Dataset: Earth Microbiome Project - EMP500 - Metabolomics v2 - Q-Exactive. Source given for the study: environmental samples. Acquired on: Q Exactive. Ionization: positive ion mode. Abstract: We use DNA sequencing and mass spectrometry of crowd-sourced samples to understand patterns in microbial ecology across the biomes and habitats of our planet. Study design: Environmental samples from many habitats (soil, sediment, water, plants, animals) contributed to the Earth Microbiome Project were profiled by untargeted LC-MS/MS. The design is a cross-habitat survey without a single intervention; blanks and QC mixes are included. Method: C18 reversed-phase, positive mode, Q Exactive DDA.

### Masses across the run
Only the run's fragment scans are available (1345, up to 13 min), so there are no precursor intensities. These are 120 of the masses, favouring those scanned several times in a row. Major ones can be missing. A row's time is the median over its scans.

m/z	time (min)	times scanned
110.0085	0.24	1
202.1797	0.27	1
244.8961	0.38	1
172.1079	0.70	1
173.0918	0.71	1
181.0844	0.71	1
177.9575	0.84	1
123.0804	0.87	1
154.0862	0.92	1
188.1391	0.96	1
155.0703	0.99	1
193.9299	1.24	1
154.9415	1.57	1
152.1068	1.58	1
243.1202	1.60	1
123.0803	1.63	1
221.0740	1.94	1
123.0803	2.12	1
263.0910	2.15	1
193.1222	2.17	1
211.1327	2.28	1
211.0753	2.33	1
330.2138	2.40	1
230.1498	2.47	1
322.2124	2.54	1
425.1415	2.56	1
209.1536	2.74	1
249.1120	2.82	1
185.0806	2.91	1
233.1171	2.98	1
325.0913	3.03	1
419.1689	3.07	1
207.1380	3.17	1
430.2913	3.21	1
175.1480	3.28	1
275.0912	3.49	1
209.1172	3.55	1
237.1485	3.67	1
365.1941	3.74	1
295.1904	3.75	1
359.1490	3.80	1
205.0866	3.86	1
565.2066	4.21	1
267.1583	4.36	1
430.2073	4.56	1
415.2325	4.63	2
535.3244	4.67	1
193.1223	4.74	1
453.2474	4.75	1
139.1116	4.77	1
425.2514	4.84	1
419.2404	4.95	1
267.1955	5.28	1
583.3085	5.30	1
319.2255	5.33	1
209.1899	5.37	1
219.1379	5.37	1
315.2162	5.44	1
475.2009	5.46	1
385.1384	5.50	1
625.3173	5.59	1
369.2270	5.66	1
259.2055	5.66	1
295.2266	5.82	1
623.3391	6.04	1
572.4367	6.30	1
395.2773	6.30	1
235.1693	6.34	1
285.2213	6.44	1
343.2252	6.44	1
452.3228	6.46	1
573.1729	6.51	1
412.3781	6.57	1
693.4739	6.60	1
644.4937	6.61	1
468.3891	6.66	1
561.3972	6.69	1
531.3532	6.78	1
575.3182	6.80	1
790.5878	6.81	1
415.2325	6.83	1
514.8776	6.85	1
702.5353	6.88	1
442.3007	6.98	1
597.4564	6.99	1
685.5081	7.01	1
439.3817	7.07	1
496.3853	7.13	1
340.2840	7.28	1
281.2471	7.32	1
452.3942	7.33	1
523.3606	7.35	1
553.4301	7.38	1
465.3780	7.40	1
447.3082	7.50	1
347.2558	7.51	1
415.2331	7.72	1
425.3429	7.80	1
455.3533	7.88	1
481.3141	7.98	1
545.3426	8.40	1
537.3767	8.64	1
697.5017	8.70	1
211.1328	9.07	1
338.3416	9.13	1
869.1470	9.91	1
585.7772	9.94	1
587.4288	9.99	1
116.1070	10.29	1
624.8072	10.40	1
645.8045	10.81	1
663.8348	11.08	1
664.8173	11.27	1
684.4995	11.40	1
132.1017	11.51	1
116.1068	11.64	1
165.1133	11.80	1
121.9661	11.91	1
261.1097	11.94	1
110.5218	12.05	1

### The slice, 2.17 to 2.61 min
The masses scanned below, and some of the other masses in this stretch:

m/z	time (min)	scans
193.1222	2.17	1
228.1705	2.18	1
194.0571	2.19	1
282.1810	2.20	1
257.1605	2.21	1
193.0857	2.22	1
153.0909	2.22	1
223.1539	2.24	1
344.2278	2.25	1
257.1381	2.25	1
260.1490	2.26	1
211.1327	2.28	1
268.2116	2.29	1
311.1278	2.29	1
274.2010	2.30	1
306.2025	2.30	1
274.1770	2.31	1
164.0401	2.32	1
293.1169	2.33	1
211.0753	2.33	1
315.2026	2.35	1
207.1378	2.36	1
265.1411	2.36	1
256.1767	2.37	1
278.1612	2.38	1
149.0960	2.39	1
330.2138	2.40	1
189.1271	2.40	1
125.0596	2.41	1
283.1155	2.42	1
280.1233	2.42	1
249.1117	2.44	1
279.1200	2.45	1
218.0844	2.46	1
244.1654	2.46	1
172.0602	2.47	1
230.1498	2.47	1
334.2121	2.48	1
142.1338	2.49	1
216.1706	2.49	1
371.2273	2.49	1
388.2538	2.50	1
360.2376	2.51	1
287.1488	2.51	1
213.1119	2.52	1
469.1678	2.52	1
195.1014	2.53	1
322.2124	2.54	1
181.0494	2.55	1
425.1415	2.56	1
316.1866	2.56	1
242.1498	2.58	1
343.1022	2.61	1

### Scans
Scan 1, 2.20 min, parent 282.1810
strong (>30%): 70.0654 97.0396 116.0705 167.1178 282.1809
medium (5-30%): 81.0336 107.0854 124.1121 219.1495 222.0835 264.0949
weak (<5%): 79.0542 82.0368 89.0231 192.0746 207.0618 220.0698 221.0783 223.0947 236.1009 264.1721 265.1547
Best ion formula, uncertain: C14H24N3O3+. Estimated probability 0.81.
Annotated peaks:
70.0654: C4H8N+
81.0336: C5H5O+
97.0396: C4H5N2O+ (C10H19NO2 lost)
107.0854: C8H11+ (C6H13N3O3 lost)
116.0705: C5H10NO2+ (C9H14N2O lost)
124.1121: C8H14N+ (C6H10N2O3 lost)
167.1178: C9H15N2O+ (C5H9NO2 lost)
219.1495: C13H19N2O+ (CH5NO2 lost)
282.1809: C14H24N3O3+ precursor

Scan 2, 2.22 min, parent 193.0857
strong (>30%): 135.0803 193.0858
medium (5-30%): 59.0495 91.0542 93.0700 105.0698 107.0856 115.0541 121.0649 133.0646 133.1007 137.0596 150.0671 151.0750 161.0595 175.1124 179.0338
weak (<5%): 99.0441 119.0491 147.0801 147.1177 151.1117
The ion is C11H13O3+. Estimated probability 1.00.
Annotated peaks:
59.0495: C3H7O+ (C8H6O2 lost)
91.0542: C7H7+ (C4H6O3 lost)
93.0700: C7H9+ (C4H4O3 lost)
99.0441: C5H7O2+ (C6H6O lost)
105.0698: C8H9+ (C3H4O3 lost)
107.0856: C8H11+ (C3H2O3 lost)
115.0541: C9H7+ (C2H6O3 lost)
119.0491: C8H7O+ (C3H6O2 lost)
121.0649: C8H9O+ (C3H4O2 lost)
133.0646: C9H9O+ (C2H4O2 lost)
135.0803: C9H11O+ (C2H2O2 lost)
137.0596: C8H9O2+ (C3H4O lost)
147.0801: C10H11O+ (CH2O2 lost)
150.0671: C9H10O2+•
151.0750: C9H11O2+ (C2H2O lost)
161.0595: C10H9O2+ (CH4O lost)
193.0858: C11H13O3+ precursor

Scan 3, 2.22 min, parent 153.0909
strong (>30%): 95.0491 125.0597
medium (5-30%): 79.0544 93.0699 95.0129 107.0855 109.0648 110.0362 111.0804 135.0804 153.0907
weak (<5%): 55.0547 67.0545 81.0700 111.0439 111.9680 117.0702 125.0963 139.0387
The ion is C9H13O2+. Estimated probability 1.00.
Annotated peaks:
67.0545: C5H7+ (C4H6O2 lost)
79.0544: C6H7+ (C3H6O2 lost)
93.0699: C7H9+ (C2H4O2 lost)
95.0129: C5H3O2+ (C4H10 lost)
95.0491: C6H7O+ (C3H6O lost)
107.0855: C8H11+ (CH2O2 lost)
109.0648: C7H9O+ (C2H4O lost)
110.0362: C6H6O2+•
111.0804: C7H11O+ (C2H2O lost)
125.0597: C7H9O2+ (C2H4 lost)
135.0804: C9H11O+ (H2O lost)
153.0907: C9H13O2+ precursor
Structure candidates for C9H12O2 [M+H]+, most likely first:
4-(5-methyl-2-furanyl)-2-butanone, CC(=O)CCc1ccc(C)o1, p=0.09
4-(2'-furyl-5'-methyl)-butan-2-one, CC(=O)CCCc1ccco1, p=0.06
other, p=0.85

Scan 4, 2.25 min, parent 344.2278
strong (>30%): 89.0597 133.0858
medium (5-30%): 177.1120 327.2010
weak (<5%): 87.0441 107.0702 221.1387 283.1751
[M+NH4]+ of C14H30O8: heptaethylene glycol, OCCOCCOCCOCCOCCOCCOCCO. Estimated probability 0.96.
Annotated peaks:
89.0597: C4H9O2+
133.0858: C6H13O3+
177.1120: C8H17O4+
327.2010: C14H31O8+ (NH3 lost)
Structure candidates for C14H30O8 [M+NH4]+, most likely first:
heptaethylene glycol, OCCOCCOCCOCCOCCOCCOCCO, p=0.96
other, p=0.04

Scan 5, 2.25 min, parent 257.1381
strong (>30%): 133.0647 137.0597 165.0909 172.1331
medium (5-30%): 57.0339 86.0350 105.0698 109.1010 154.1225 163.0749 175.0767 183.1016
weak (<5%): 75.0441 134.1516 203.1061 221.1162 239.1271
Ion C13H21O5+, likely [M+H]+ of C13H20O5; structure open. Estimated probability 0.99.
Annotated peaks:
57.0339: C3H5O+
105.0698: C8H9+ (C5H12O5 lost)
109.1010: C8H13+ (C5H8O5 lost)
133.0647: C9H9O+
137.0597: C8H9O2+ (C5H12O3 lost)
163.0749: C10H11O2+
165.0909: C10H13O2+ (C3H8O3 lost)
183.1016: C10H15O3+ (C3H6O2 lost)
Structure candidates for C13H20O5 [M+H]+, most likely first:
2-[4-(3-Hydroxypropyl)-2-methoxyphenoxy]-1,3-propanediol, COc1cc(CCCO)ccc1OC(CO)CO, p=0.49
other, p=0.51

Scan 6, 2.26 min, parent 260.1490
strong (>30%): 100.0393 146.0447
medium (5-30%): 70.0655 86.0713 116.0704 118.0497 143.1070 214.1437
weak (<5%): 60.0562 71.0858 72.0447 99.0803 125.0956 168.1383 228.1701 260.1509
Ion C12H22NO5+, likely [M+H]+ of C12H21NO5; structure open. Estimated probability 0.96. Likely class: Carboxylic acids and derivatives.
Annotated peaks:
70.0655: C4H8N+ (C8H14O5 lost)
71.0858: C5H11+ (C7H11NO5 lost)
99.0803: C6H11O+ (C6H11NO4 lost)
100.0393: C4H6NO2+ (C8H16O3 lost)
116.0704: C5H10NO2+ (C7H12O3 lost)
118.0497: C4H8NO3+ (C8H14O2 lost)
143.1070: C8H15O2+ (C4H7NO3 lost)
146.0447: C5H8NO4+ (C7H14O lost)
214.1437: C11H20NO3+ (CH2O2 lost)
260.1509: C12H22NO5+ precursor
Structure candidates for C12H21NO5 [M+H]+, most likely first:
CCCCCC(=O)CC(NC(C)C(=O)O)C(=O)O (in silico), p=0.20
other, p=0.80

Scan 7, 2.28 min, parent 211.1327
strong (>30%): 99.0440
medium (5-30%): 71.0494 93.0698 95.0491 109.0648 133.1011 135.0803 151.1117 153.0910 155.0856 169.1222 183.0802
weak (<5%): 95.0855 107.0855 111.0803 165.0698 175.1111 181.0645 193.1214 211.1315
The ion is C12H19O3+. Estimated probability 1.00.
Annotated peaks:
71.0494: C4H7O+ (C8H12O2 lost)
93.0698: C7H9+ (C5H10O3 lost)
95.0491: C6H7O+ (C6H12O2 lost)
99.0440: C5H7O2+ (C7H12O lost)
109.0648: C7H9O+ (C5H10O2 lost)
133.1011: C10H13+ (C2H6O3 lost)
135.0803: C9H11O+ (C3H8O2 lost)
151.1117: C10H15O+ (C2H4O2 lost)
153.0910: C9H13O2+ (C3H6O lost)
169.1222: C10H17O2+ (C2H2O lost)
211.1315: C12H19O3+ precursor

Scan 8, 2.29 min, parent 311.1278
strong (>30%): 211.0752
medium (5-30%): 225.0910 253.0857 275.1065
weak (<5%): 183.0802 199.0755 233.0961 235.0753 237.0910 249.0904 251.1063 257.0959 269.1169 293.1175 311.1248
The ion is C19H19O4+. Estimated probability 1.00.
Annotated peaks:
211.0752: C14H11O2+ (C5H8O2 lost)
225.0910: C15H13O2+ (C4H6O2 lost)
251.1063: C17H15O2+ (C2H4O2 lost)
253.0857: C16H13O3+ (C3H6O lost)
275.1065: C19H15O2+ (2 H2O lost)
311.1248: C19H19O4+ precursor

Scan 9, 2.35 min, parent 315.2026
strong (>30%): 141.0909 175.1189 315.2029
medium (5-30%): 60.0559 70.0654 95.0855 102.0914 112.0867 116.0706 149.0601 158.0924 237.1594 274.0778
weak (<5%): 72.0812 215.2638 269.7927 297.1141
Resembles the [M+H]+ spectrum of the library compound (CCCC=CC(=O)NC(CCCNC(=N)N)C(=O)O, m/z 271.1765); the precursor differs by +C2H4O. So [M+H]+ of C14H26N4O4. The scaffold is a hypothesis.
Annotated peaks:
70.0654: C4H8N+
72.0812: C4H10N+
112.0867: C5H10N3+
116.0706: C5H10NO2+ (C9H17N3O2 lost)
141.0909: C8H13O2+ (C6H14N4O2 lost)
158.0924: C6H12N3O2+ (C8H15NO2 lost)
175.1189: C6H15N4O2+ (C8H12O2 lost)
237.1594: C13H21N2O2+ (CH6N2O2 lost)
315.2029: C14H27N4O4+ precursor

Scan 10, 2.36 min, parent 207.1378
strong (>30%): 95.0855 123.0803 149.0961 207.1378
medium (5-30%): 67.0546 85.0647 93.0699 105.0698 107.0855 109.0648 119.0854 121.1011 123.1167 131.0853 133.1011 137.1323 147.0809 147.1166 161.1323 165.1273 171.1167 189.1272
The ion is C13H19O2+. Estimated probability 1.00.
Annotated peaks:
67.0546: C5H7+ (C8H12O2 lost)
85.0647: C5H9O+ (C8H10O lost)
93.0699: C7H9+ (C6H10O2 lost)
95.0855: C7H11+ (C6H8O2 lost)
105.0698: C8H9+ (C5H10O2 lost)
107.0855: C8H11+ (C5H8O2 lost)
109.0648: C7H9O+ (C6H10O lost)
119.0854: C9H11+ (C4H8O2 lost)
121.1011: C9H13+ (C4H6O2 lost)
123.0803: C8H11O+ (C5H8O lost)
123.1167: C9H15+ (C4H4O2 lost)
131.0853: C10H11+ (C3H8O2 lost)
133.1011: C10H13+ (C3H6O2 lost)
137.1323: C10H17+ (C3H2O2 lost)
147.0809: C10H11O+ (C3H8O lost)
147.1166: C11H15+ (C2H4O2 lost)
149.0961: C10H13O+ (C3H6O lost)
161.1323: C12H17+ (CH2O2 lost)
165.1273: C11H17O+ (C2H2O lost)
171.1167: C13H15+ (2 H2O lost)
189.1272: C13H17O+ (H2O lost)
207.1378: C13H19O2+ precursor
Structure candidates for C13H18O2 [M+H]+, most likely first:
4-Oxo-b-ionone, CC(=O)C=CC1=C(C)C(=O)CCC1(C)C, p=0.08
3,5,5-trimethyl-4-[(E)-3-oxobut-1-enyl]cyclohex-2-en-1-one, CC(=O)C=CC1C(C)=CC(=O)CC1(C)C, p=0.05
other, p=0.87

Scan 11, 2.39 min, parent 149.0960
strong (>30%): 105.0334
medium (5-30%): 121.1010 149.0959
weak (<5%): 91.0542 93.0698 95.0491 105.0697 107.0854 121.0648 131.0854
The ion is C10H13O+. Estimated probability 1.00.
Annotated peaks:
91.0542: C7H7+ (C3H6O lost)
105.0334: C7H5O+ (C3H8 lost)
121.1010: C9H13+ (CO lost)
131.0854: C10H11+ (H2O lost)
149.0959: C10H13O+ precursor

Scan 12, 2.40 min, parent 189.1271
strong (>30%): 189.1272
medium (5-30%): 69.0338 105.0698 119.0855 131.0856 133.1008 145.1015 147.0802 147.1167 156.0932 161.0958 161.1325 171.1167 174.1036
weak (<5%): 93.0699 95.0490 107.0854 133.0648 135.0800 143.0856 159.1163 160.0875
The ion is C13H17O+. Estimated probability 0.99.
Annotated peaks:
69.0338: C4H5O+ (C9H12 lost)
93.0699: C7H9+ (C6H8O lost)
95.0490: C6H7O+ (C7H10 lost)
105.0698: C8H9+ (C5H8O lost)
107.0854: C8H11+ (C5H6O lost)
119.0855: C9H11+ (C4H6O lost)
131.0856: C10H11+ (C3H6O lost)
133.0648: C9H9O+ (C4H8 lost)
133.1008: C10H13+ (C3H4O lost)
135.0800: C9H11O+ (C4H6 lost)
143.0856: C11H11+ (C2H6O lost)
145.1015: C11H13+ (C2H4O lost)
147.0802: C10H11O+ (C3H6 lost)
147.1167: C11H15+ (C2H2O lost)
156.0932: C12H12+•
159.1163: C12H15+ (CH2O lost)
160.0875: C11H12O+•
161.0958: C11H13O+ (C2H4 lost)
161.1325: C12H17+ (CO lost)
171.1167: C13H15+ (H2O lost)
174.1036: C12H14O+•
189.1272: C13H17O+ precursor

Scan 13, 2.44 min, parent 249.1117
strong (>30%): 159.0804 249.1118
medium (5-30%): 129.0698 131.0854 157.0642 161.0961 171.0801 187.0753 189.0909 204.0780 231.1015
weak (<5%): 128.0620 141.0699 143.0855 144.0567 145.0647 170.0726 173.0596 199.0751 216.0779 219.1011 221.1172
The ion is C14H17O4+. Estimated probability 1.00.
Annotated peaks:
128.0620: C10H8+•
129.0698: C10H9+ (C4H8O4 lost)
131.0854: C10H11+ (C4H6O4 lost)
141.0699: C11H9+ (C3H8O4 lost)
143.0855: C11H11+ (C3H6O4 lost)
145.0647: C10H9O+ (C4H8O3 lost)
157.0642: C11H9O+ (C3H8O3 lost)
159.0804: C11H11O+ (C3H6O3 lost)
161.0961: C11H13O+ (C3H4O3 lost)
170.0726: C12H10O+•
171.0801: C12H11O+ (C2H6O3 lost)
173.0596: C11H9O2+ (C3H8O2 lost)
187.0753: C12H11O2+ (C2H6O2 lost)
189.0909: C12H13O2+ (C2H4O2 lost)
199.0751: C13H11O2+
204.0780: C12H12O3+•
216.0779: C13H12O3+•
219.1011: C13H15O3+ (CH2O lost)
221.1172: C13H17O3+ (CO lost)
231.1015: C14H15O3+ (H2O lost)
249.1118: C14H17O4+ precursor

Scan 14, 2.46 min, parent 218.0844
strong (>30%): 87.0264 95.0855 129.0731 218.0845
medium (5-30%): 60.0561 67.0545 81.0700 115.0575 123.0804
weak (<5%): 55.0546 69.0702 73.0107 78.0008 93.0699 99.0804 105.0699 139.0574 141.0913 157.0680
The ion is C9H16NO3S+. Estimated probability 0.99.
Annotated peaks:
55.0546: C4H7+ (C5H9NO3S lost)
67.0545: C5H7+ (C4H9NO3S lost)
69.0702: C5H9+ (C4H7NO3S lost)
78.0008: CH4NOS+ (C8H12O2 lost)
81.0700: C6H9+ (C3H7NO3S lost)
87.0264: C4H7S+ (C5H9NO3 lost)
93.0699: C7H9+ (C2H7NO3S lost)
95.0855: C7H11+ (C2H5NO3S lost)
99.0804: C6H11O+ (C3H5NO2S lost)
115.0575: C6H11S+ (C3H5NO3 lost)
123.0804: C8H11O+ (CH5NO2S lost)
129.0731: C7H13S+ (C2H3NO3 lost)
157.0680: C8H13OS+ (CH3NO2 lost)
218.0845: C9H16NO3S+ precursor

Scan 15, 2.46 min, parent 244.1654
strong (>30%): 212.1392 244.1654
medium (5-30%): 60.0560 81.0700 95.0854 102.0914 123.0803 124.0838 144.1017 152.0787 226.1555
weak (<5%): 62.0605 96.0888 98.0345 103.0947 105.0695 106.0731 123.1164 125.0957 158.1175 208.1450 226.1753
Ion C11H22N3O3+, likely [M+H]+ of C11H21N3O3; structure open. Estimated probability 0.74.
Annotated peaks:
81.0700: C6H9+ (C5H13N3O3 lost)
95.0854: C7H11+ (C4H11N3O3 lost)
98.0345: C3H4N3O+ (C8H18O2 lost)
102.0914: C5H12NO+ (C6H10N2O2 lost)
105.0695: C8H9+
123.0803: C8H11O+ (C3H11N3O2 lost)
123.1164: C9H15+ (C2H7N3O3 lost)
125.0957: C8H13O+ (C3H9N3O2 lost)
144.1017: C7H14NO2+ (C4H8N2O lost)
158.1175: C8H16NO2+ (C3H6N2O lost)
208.1450: C11H18N3O+ (2 H2O lost)
212.1392: C10H18N3O2+ (CH4O lost)
226.1555: C11H20N3O2+ (H2O lost)
244.1654: C11H22N3O3+ precursor

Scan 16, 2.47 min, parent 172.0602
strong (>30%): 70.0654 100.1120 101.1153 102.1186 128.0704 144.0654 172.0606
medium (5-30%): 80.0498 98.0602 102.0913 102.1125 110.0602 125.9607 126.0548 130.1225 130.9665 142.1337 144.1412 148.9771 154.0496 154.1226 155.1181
The ion is C7H10NO4+. This scan alone may not settle the call.

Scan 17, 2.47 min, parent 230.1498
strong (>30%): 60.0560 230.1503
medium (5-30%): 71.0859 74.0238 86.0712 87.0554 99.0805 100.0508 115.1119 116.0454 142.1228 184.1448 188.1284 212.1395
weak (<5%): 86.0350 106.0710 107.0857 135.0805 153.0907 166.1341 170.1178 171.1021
Ion C10H20N3O3+, likely [M+H]+ of C10H19N3O3; structure open. Estimated probability 0.97. Likely class: Carboxylic acids and derivatives.
Annotated peaks:
71.0859: C5H11+ (C5H9N3O3 lost)
74.0238: C2H4NO2+ (C8H16N2O lost)
86.0712: C3H8N3+ (C7H12O3 lost)
87.0554: C3H7N2O+ (C7H13NO2 lost)
99.0805: C6H11O+ (C4H9N3O2 lost)
100.0508: C3H6N3O+ (C7H14O2 lost)
107.0857: C8H11+ (C2H9N3O3 lost)
115.1119: C7H15O+ (C3H5N3O2 lost)
116.0454: C3H6N3O2+ (C7H14O lost)
142.1228: C8H16NO+ (C2H4N2O2 lost)
184.1448: C9H18N3O+ (CH2O2 lost)
188.1284: C9H18NO3+ (CH2N2 lost)
212.1395: C10H18N3O2+ (H2O lost)
230.1503: C10H20N3O3+ precursor
Structure candidates for C10H19N3O3 [M+H]+, most likely first:
CCCCCC(=O)CC(N=C(N)N)C(=O)O (in silico), p=0.16
other, p=0.84

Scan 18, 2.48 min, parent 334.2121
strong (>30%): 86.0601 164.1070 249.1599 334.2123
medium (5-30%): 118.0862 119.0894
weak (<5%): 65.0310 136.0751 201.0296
Ion C18H28N3O3+, likely [M+H]+ of C18H27N3O3; structure open. Estimated probability 0.81.
Annotated peaks:
86.0601: C4H8NO+
118.0862: C5H12NO2+
164.1070: C10H14NO+ (C8H14N2O2 lost)
249.1599: C14H21N2O2+ (C4H7NO lost)
334.2123: C18H28N3O3+ precursor

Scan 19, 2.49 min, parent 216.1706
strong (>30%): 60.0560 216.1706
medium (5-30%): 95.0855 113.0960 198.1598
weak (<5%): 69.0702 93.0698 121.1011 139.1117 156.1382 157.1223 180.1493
Best ion formula, uncertain: C10H22N3O2+. Estimated probability 0.75.
Annotated peaks:
95.0855: C7H11+ (C3H11N3O2 lost)
113.0960: C7H13O+ (C3H9N3O lost)
180.1493: C10H18N3+ (2 H2O lost)
198.1598: C10H20N3O+ (H2O lost)
216.1706: C10H22N3O2+ precursor

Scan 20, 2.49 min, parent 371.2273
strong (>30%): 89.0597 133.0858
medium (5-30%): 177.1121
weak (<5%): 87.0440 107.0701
The ion is C16H35O9+. Estimated probability 0.99.
Annotated peaks:
87.0440: C4H7O2+
89.0597: C4H9O2+
133.0858: C6H13O3+
177.1121: C8H17O4+ (C8H18O5 lost)

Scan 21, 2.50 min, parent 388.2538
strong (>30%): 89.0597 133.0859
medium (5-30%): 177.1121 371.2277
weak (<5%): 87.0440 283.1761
[M+NH4]+ of C16H34O9: Octaethylene glycol, OCCOCCOCCOCCOCCOCCOCCOCCO. Estimated probability 0.90.
Annotated peaks:
87.0440: C4H7O2+
89.0597: C4H9O2+
133.0859: C6H13O3+
177.1121: C8H17O4+
371.2277: C16H35O9+ (NH3 lost)
Structure candidates for C16H34O9 [M+NH4]+, most likely first:
Octaethylene glycol, OCCOCCOCCOCCOCCOCCOCCOCCO, p=0.90
other, p=0.10

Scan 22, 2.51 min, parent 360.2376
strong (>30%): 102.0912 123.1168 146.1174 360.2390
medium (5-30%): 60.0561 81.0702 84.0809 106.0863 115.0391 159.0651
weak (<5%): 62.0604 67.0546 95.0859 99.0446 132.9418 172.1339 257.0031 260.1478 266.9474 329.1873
Ion C18H34NO6+, likely [M+H]+ of C18H33NO6; structure open. Estimated probability 0.98.
Annotated peaks:
81.0702: C6H9+
84.0809: C5H10N+
102.0912: C5H12NO+
106.0863: C4H12NO2+
115.0391: C5H7O3+
123.1168: C9H15+
146.1174: C7H16NO2+
159.0651: C7H11O4+
360.2390: C18H34NO6+ precursor
Structure candidates for C18H33NO6 [M+H]+, most likely first:
COC(=O)CCC(=O)OC1CC(C)(C)N(OCC(C)(C)O)C(C)(C)C1, p=0.04
CC(C)(O)CON1C(C)(C)CC(OC(=O)CCCC(=O)O)CC1(C)C, p=0.03
CC1(C)CC(O)CC(C)(C)N1CCOCCOC(=O)CCCC(=O)O (in silico), p=0.03
other, p=0.90

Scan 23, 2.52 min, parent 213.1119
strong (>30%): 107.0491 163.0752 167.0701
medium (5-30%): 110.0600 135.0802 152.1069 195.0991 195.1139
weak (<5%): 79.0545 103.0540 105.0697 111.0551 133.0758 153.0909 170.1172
The ion is C11H17O4+. Estimated probability 1.00. Likely class: Phenols.
Annotated peaks:
107.0491: C7H7O+ (C4H10O3 lost)
135.0802: C9H11O+ (C2H6O3 lost)
163.0752: C10H11O2+
167.0701: C9H11O3+ (C2H6O lost)

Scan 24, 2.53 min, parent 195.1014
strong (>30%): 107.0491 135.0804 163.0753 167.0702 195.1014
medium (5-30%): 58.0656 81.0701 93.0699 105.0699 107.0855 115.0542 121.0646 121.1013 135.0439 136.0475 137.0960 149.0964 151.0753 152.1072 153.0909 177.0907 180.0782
The ion is C11H15O3+. Estimated probability 1.00.
Annotated peaks:
81.0701: C6H9+ (C5H6O3 lost)
93.0699: C7H9+ (C4H6O3 lost)
105.0699: C8H9+ (C3H6O3 lost)
107.0491: C7H7O+ (C4H8O2 lost)
107.0855: C8H11+ (C3H4O3 lost)
115.0542: C9H7+
121.0646: C8H9O+ (C3H6O2 lost)
121.1013: C9H13+ (C2H2O3 lost)
135.0439: C8H7O2+ (C3H8O lost)
135.0804: C9H11O+ (C2H4O2 lost)
137.0960: C9H13O+ (C2H2O2 lost)
149.0964: C10H13O+ (CH2O2 lost)
151.0753: C9H11O2+ (C2H4O lost)
153.0909: C9H13O2+ (C2H2O lost)
163.0753: C10H11O2+ (CH4O lost)
167.0702: C9H11O3+ (C2H4 lost)
177.0907: C11H13O2+ (H2O lost)
180.0782: C10H12O3+•
195.1014: C11H15O3+ precursor

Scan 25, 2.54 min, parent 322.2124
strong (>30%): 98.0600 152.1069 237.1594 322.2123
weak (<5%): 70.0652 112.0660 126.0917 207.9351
Ion C17H28N3O3+, likely [M+H]+ of C17H27N3O3; structure open. Estimated probability 0.73.
Annotated peaks:
98.0600: C5H8NO+
152.1069: C9H14NO+ (C8H14N2O2 lost)
237.1594: C13H21N2O2+ (C4H7NO lost)
322.2123: C17H28N3O3+ precursor

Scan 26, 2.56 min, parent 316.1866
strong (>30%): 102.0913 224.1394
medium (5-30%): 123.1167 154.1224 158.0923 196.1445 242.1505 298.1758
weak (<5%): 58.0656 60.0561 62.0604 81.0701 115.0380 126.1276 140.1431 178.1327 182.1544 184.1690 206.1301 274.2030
Ion C14H26N3O5+, likely [M+H]+ of C14H25N3O5; structure open. Estimated probability 0.94.
Annotated peaks:
81.0701: C6H9+
102.0913: C5H12NO+
123.1167: C9H15+ (C5H11N3O5 lost)
126.1276: C8H16N+ (C6H10N2O5 lost)
154.1224: C9H16NO+ (C5H10N2O4 lost)
158.0923: C6H12N3O2+ (C8H14O3 lost)
196.1445: C10H18N3O+ (C4H8O4 lost)
224.1394: C11H18N3O2+ (C3H8O3 lost)
242.1505: C11H20N3O3+ (C3H6O2 lost)
298.1758: C14H24N3O4+ (H2O lost)

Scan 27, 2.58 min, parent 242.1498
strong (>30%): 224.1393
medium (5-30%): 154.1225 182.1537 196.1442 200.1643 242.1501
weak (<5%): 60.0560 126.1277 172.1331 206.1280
Ion C11H20N3O3+, likely [M+H]+ of C11H19N3O3; structure open. Estimated probability 0.98. Likely class: Carboxylic acids and derivatives.
Annotated peaks:
126.1277: C8H16N+ (C3H4N2O3 lost)
154.1225: C9H16NO+ (C2H4N2O2 lost)
196.1442: C10H18N3O+ (CH2O2 lost)
224.1393: C11H18N3O2+ (H2O lost)
242.1501: C11H20N3O3+ precursor

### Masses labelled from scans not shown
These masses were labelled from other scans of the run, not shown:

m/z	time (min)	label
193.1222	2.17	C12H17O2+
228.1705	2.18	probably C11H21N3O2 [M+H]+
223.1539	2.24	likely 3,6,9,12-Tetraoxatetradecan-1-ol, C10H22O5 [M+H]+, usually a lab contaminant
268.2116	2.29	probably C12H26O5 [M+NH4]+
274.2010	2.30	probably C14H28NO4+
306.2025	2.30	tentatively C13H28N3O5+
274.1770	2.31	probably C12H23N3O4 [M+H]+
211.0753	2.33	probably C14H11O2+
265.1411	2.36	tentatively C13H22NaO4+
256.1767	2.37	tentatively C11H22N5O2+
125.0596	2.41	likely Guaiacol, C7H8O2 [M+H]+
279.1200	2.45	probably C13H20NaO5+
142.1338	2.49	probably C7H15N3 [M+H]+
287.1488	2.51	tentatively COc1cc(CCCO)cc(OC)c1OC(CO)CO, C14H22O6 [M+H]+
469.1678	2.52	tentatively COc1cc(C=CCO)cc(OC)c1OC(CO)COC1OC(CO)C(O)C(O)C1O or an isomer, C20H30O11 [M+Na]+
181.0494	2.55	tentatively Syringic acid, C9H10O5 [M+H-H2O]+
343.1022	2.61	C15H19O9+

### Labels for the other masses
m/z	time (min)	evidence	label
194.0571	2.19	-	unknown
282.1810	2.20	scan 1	tentatively C14H24N3O3+
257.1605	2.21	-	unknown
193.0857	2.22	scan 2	C11H13O3+
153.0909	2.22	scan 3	C9H13O2+
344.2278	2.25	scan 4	heptaethylene glycol, C14H30O8 [M+NH4]+, usually a lab contaminant
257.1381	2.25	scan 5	probably C13H20O5 [M+H]+
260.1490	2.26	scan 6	probably C12H21NO5 [M+H]+
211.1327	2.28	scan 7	C12H19O3+
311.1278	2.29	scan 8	C19H19O4+
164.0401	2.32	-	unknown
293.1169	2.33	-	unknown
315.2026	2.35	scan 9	probably C14H26N4O4 [M+H]+
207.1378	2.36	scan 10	C13H19O2+
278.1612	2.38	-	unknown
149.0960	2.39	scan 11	C10H13O+
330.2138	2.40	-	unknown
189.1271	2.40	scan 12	C13H17O+
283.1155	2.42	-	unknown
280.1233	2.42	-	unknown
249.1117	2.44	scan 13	C14H17O4+
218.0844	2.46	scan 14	C9H16NO3S+
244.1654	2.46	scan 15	probably C11H21N3O3 [M+H]+
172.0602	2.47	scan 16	probably C7H10NO4+
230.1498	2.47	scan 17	probably C10H19N3O3 [M+H]+
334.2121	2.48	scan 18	probably C18H27N3O3 [M+H]+
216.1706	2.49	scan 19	tentatively C10H22N3O2+
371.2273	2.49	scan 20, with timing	probably [M+H]+ of the molecule that gives 388.2538 (Octaethylene glycol), usually a lab contaminant
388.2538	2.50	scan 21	Octaethylene glycol, C16H34O9 [M+NH4]+, usually a lab contaminant
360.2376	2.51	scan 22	probably C18H33NO6 [M+H]+
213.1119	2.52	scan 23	C11H17O4+
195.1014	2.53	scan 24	C11H15O3+
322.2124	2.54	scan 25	probably C17H27N3O3 [M+H]+
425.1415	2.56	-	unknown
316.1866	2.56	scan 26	probably C14H25N3O5 [M+H]+
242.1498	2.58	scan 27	probably C11H19N3O3 [M+H]+

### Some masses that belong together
- At 2.50 min, 2 masses probably come from one molecule, Octaethylene glycol (C16H34O9), usually a lab contaminant: 388.2538 [M+NH4]+ and 371.2273 [M+H]+.